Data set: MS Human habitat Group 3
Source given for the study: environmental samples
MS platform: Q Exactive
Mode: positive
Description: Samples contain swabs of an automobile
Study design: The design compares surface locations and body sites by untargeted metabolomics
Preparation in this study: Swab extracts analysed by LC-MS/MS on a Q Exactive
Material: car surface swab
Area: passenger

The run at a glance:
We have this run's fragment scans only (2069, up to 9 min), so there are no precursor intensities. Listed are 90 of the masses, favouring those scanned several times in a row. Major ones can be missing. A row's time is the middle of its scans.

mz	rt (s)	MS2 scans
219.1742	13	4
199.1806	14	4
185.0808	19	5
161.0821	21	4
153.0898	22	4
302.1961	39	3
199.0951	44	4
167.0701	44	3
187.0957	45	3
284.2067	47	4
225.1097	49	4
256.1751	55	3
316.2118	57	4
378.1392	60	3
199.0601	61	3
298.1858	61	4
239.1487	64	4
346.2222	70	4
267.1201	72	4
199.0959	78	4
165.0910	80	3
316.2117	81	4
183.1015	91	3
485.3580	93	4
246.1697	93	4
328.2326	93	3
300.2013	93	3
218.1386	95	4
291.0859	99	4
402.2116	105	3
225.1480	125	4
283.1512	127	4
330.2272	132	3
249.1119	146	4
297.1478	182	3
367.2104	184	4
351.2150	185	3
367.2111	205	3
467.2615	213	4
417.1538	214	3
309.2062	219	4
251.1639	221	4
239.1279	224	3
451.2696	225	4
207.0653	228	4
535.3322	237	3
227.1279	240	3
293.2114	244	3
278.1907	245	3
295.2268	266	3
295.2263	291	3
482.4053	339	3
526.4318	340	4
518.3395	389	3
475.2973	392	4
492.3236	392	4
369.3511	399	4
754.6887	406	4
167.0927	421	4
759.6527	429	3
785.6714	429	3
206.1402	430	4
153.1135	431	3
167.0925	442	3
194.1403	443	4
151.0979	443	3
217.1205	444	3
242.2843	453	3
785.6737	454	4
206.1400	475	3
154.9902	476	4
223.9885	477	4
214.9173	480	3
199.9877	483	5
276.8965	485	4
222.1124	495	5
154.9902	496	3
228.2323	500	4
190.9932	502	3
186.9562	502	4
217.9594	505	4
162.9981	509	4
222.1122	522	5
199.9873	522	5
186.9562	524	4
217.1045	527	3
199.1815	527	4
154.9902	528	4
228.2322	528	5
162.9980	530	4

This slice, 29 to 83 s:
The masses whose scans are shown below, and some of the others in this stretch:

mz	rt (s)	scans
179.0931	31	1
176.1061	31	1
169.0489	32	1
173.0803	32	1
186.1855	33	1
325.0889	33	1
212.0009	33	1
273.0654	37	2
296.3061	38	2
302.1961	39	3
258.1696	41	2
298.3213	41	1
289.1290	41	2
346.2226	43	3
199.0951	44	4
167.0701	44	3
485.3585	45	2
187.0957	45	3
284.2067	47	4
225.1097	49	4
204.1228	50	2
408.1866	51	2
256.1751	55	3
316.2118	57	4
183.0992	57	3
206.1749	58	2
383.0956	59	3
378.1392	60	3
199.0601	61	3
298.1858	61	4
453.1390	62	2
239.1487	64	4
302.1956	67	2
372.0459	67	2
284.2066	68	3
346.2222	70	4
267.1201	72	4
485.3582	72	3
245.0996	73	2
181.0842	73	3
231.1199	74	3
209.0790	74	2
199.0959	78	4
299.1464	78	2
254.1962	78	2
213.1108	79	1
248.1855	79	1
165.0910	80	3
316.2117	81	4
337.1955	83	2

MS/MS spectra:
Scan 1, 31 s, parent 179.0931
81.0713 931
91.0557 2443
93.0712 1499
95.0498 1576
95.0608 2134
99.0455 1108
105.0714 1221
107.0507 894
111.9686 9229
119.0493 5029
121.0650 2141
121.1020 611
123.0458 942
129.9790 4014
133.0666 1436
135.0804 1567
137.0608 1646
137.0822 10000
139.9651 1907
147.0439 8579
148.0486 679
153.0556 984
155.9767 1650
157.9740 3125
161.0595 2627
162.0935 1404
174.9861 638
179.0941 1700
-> Ion formula probably C8H11N4O+. A better scan would help confirm this.

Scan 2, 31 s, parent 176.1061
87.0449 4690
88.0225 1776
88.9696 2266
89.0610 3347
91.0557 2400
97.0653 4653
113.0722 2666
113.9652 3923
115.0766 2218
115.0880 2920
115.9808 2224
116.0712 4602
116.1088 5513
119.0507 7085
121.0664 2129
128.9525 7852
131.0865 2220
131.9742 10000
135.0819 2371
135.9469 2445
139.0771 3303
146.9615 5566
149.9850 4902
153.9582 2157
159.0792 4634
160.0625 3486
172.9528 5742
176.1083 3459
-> Ion formula probably C11H14NO+. This ion alone may not settle the call. Much of the strong signal is not assigned to this ion.

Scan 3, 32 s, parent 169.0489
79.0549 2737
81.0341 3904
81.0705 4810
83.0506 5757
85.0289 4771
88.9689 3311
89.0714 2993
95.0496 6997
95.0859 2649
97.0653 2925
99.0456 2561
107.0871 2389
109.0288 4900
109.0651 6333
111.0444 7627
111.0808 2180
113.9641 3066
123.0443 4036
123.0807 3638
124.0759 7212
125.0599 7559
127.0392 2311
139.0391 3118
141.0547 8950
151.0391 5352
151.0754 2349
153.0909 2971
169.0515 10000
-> Possibly a dimer of the ion at 85.0289. Precursor loses H2O to 151.0391, CO to 141.0547, CO2 to 125.0599, C2H2O3 to 95.0496. By mass alone: 141.0547 C7H9O3+, 139.0391 C7H7O3+, 127.0392 C6H7O3+, 125.0599 C7H9O2+, 123.0443 C7H7O2+, 111.0444 C6H7O2+, 109.0651 C7H9O+, 109.0288 C6H5O2+, 97.0653 C6H9O+, 95.0496 C6H7O+, 89.0714 C3H9N2O+, 85.0289 C4H5O2+, 81.0705 C6H9+, 81.0341 C5H5O+, 79.0549 C6H7+.

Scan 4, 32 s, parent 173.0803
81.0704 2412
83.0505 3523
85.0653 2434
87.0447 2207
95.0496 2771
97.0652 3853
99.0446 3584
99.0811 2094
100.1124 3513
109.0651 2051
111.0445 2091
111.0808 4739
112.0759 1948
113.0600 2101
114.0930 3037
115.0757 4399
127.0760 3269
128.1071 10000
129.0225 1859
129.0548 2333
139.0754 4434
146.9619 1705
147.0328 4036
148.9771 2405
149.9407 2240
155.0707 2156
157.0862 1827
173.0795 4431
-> Ion formula probably C8H13O4+. A better scan would help confirm this.

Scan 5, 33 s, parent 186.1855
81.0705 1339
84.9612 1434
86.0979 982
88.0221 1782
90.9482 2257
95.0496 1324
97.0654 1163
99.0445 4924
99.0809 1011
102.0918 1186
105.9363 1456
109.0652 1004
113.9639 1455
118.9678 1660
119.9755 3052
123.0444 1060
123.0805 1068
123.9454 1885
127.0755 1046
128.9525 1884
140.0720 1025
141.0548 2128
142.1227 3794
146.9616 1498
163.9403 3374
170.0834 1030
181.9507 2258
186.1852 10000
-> Ion formula probably C11H24NO+. A better scan would help confirm this. Much of the strong signal is not assigned to this ion.

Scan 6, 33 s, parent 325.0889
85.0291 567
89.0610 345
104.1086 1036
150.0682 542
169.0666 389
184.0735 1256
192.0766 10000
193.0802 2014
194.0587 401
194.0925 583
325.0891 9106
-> Ion formula probably C13H18NaO8+. (p = 0.85).
Peak assignments:
  85.0291 = C4H5O2+
  325.0891 = C13H18NaO8+ precursor

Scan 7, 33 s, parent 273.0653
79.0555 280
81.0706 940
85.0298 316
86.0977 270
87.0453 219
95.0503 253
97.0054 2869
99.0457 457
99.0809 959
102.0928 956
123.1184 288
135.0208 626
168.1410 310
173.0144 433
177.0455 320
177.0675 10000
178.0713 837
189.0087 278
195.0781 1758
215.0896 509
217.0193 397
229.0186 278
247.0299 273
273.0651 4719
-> By mass alone: 99.0809 C6H11O+, 81.0706 C6H9+.

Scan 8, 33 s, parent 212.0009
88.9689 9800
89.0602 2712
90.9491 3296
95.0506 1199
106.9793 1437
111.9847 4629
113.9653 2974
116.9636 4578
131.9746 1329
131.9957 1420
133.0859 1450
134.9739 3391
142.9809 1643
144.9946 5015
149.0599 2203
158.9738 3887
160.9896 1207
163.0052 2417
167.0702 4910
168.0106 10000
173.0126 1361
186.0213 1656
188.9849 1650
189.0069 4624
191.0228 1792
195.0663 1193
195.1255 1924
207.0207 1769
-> Reads as iron adduct ion (FeC7H10NO3+). (p = 0.93)

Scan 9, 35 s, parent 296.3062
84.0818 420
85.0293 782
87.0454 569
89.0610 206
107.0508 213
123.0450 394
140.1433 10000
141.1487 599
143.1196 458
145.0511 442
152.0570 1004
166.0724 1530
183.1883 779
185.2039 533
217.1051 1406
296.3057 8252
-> Ion formula probably C18H38N3+. (p = 0.51).
Peak assignments:
  84.0818 = C5H10N+
  140.1433 = C9H18N+
  296.3057 = C18H38N3+ precursor

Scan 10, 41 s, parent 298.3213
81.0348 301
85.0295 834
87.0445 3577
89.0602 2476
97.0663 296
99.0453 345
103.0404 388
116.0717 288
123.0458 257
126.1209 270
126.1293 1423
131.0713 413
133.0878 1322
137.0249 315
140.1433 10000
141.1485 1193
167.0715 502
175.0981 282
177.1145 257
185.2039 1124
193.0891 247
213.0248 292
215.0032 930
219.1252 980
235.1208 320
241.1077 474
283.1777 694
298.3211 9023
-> By mass alone: 140.1433 C9H18N+, 89.0602 C4H9O2+, 87.0445 C4H7O2+.

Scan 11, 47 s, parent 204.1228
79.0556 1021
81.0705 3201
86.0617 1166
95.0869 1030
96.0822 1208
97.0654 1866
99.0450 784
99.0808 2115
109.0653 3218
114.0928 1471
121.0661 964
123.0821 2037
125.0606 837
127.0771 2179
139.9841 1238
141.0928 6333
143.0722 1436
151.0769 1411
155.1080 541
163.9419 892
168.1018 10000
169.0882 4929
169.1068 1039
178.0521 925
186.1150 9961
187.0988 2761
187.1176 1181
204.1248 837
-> Ion formula C9H18NO4+; adduct and structure open. A better scan would help confirm this.

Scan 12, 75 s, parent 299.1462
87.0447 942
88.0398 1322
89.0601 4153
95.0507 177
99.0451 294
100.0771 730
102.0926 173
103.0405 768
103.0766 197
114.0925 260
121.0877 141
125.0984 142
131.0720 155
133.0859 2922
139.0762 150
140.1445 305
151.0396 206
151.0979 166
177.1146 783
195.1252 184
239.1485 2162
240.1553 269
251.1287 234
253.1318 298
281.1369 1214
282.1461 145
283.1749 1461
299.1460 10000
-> Ion formula probably C13H24NaO6+. A better scan would help confirm this. (p = 0.84).
Peak assignments:
  87.0447 = C4H7O2+
  89.0601 = C4H9O2+
  99.0451 = C5H7O2+
  151.0396 = C8H7O3+
  239.1485 = C10H23O6+ (C3HNa lost)
  281.1369 = C13H22NaO5+ (H2O lost)
  299.1460 = C13H24NaO6+ precursor

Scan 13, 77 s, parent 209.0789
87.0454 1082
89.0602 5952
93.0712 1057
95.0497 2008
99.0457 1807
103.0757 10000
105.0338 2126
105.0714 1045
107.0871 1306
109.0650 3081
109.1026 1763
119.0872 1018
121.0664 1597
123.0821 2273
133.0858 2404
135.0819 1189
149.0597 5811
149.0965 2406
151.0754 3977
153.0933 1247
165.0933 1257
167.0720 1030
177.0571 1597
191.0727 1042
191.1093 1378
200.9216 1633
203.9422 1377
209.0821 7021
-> By mass alone: 109.0650 C7H9O+, 103.0757 C5H11O2+, 95.0497 C6H7O+, 89.0602 C4H9O2+.

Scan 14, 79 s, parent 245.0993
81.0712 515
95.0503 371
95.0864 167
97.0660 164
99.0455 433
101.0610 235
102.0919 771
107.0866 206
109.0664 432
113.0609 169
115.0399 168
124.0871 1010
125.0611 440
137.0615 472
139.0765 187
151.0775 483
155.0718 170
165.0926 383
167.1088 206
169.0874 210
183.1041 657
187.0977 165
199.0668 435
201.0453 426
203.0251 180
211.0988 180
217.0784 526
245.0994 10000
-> Ion formula C9H18NaO6+; adduct and structure open. This ion alone may not settle the call.

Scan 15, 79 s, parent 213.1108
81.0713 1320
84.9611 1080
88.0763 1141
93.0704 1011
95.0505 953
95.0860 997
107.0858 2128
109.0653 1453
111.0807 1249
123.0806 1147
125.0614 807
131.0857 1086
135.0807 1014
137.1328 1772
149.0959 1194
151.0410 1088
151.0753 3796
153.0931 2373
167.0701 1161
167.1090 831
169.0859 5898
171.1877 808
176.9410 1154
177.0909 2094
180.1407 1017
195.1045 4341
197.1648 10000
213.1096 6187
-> Precursor loses 2 H2O to 177.0909, C2H6O to 167.0701, CH2O2 + H2O to 149.0959. By mass alone: 137.1328 C10H17+, 135.0807 C9H11O+, 111.0807 C7H11O+, 109.0653 C7H9O+, 107.0858 C8H11+, 95.0860 C7H11+, 93.0704 C7H9+, 88.0763 C4H10NO+.

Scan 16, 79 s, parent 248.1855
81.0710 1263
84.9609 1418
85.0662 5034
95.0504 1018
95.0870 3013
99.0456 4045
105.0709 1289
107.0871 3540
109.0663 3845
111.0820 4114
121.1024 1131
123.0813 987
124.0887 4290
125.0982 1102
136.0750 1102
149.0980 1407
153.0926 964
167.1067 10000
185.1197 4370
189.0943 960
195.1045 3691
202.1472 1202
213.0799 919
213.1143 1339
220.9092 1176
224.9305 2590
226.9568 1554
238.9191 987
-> Ion formula C12H26NO4+; adduct and structure open. A better scan would help confirm this. Much of the strong signal is not assigned to this ion.

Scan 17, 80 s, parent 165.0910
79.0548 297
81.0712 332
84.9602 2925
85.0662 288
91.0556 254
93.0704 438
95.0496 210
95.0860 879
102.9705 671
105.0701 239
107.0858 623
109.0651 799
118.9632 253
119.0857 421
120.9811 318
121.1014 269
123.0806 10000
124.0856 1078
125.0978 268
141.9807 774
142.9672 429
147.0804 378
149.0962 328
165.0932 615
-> Ion C10H13O2+, likely [M+H]+ of C10H12O2; structure open. (p = 0.83).
Peak assignments:
  93.0704 = C7H9+ (C3H4O2 lost)
  95.0860 = C7H11+ (C3H2O2 lost)
  107.0858 = C8H11+ (C2H2O2 lost)
  109.0651 = C7H9O+ (C3H4O lost)
  119.0857 = C9H11+ (CH2O2 lost)
  165.0932 = C10H13O2+ precursor

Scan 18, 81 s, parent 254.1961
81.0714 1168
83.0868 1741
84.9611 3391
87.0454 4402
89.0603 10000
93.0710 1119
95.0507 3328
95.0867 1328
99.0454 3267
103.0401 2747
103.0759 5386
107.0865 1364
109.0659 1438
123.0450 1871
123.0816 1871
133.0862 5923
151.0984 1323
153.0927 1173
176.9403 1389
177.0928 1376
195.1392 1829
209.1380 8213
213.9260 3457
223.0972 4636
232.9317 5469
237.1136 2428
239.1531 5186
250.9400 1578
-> Ion C11H28NO5+, likely [M+NH4]+ of C11H24O5; structure open.

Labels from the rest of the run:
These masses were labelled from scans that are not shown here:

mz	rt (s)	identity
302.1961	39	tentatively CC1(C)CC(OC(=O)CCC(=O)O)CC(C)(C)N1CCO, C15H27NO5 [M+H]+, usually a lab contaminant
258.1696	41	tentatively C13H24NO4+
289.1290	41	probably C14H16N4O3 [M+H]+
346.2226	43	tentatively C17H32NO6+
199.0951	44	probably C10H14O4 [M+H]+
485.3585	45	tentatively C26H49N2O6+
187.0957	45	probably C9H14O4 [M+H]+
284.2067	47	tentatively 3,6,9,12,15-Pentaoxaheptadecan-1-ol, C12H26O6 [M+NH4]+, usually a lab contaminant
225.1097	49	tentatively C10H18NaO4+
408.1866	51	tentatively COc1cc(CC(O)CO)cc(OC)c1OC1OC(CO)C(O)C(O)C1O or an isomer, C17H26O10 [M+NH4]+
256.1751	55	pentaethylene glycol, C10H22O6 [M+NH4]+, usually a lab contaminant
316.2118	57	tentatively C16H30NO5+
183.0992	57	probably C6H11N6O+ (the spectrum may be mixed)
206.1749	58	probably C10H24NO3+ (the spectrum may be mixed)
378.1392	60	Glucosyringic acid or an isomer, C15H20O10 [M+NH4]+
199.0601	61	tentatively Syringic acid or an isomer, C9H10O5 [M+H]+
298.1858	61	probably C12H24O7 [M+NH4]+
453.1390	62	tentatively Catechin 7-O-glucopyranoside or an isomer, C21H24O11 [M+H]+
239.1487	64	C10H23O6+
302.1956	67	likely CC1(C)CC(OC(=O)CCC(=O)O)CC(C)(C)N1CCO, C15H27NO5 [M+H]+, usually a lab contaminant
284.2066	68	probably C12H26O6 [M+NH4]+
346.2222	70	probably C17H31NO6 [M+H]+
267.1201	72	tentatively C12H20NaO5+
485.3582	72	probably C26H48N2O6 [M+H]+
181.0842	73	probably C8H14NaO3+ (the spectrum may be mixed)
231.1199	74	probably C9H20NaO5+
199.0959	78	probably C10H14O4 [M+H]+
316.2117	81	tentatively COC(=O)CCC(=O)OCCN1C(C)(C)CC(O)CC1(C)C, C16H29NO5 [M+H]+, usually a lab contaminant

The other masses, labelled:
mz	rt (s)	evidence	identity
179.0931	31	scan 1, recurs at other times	tentatively C8H11N4O+ (perhaps background, or a peak's tail)
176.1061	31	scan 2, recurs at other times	tentatively C11H14NO+ (the spectrum may be mixed) (perhaps background, or a peak's tail)
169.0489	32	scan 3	unknown
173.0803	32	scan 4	tentatively C8H13O4+
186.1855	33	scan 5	tentatively C11H24NO+ (the spectrum may be mixed)
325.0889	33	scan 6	tentatively C13H18NaO8+
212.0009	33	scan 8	probably an iron adduct ion
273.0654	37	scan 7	unknown
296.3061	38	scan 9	tentatively C18H38N3+
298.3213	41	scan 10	unknown
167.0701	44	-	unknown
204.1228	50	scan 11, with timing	probably [M+NH4]+ of the molecule that gives 187.0957 (C9H14O4)
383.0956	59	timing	probably [M+Na]+ of the molecule that gives 378.1392 (Glucosyringic acid or an isomer)
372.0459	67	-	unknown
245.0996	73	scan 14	probably C9H18NaO6+
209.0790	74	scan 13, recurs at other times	unknown (perhaps background, or a peak's tail)
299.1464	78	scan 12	tentatively C13H24NaO6+
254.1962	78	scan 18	probably C11H24O5 [M+NH4]+
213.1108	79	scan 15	unknown
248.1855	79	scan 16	probably C12H26NO4+ (the spectrum may be mixed)
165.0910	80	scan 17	probably C10H12O2 [M+H]+
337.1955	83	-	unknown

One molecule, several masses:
- At 45 s, 2 masses probably come from one molecule, C9H14O4: 187.0957 [M+H]+ and 204.1228 [M+NH4]+.
- At 60 s, 2 masses probably come from one molecule, Glucosyringic acid or an isomer (C15H20O10): 378.1392 [M+NH4]+ and 383.0956 [M+Na]+.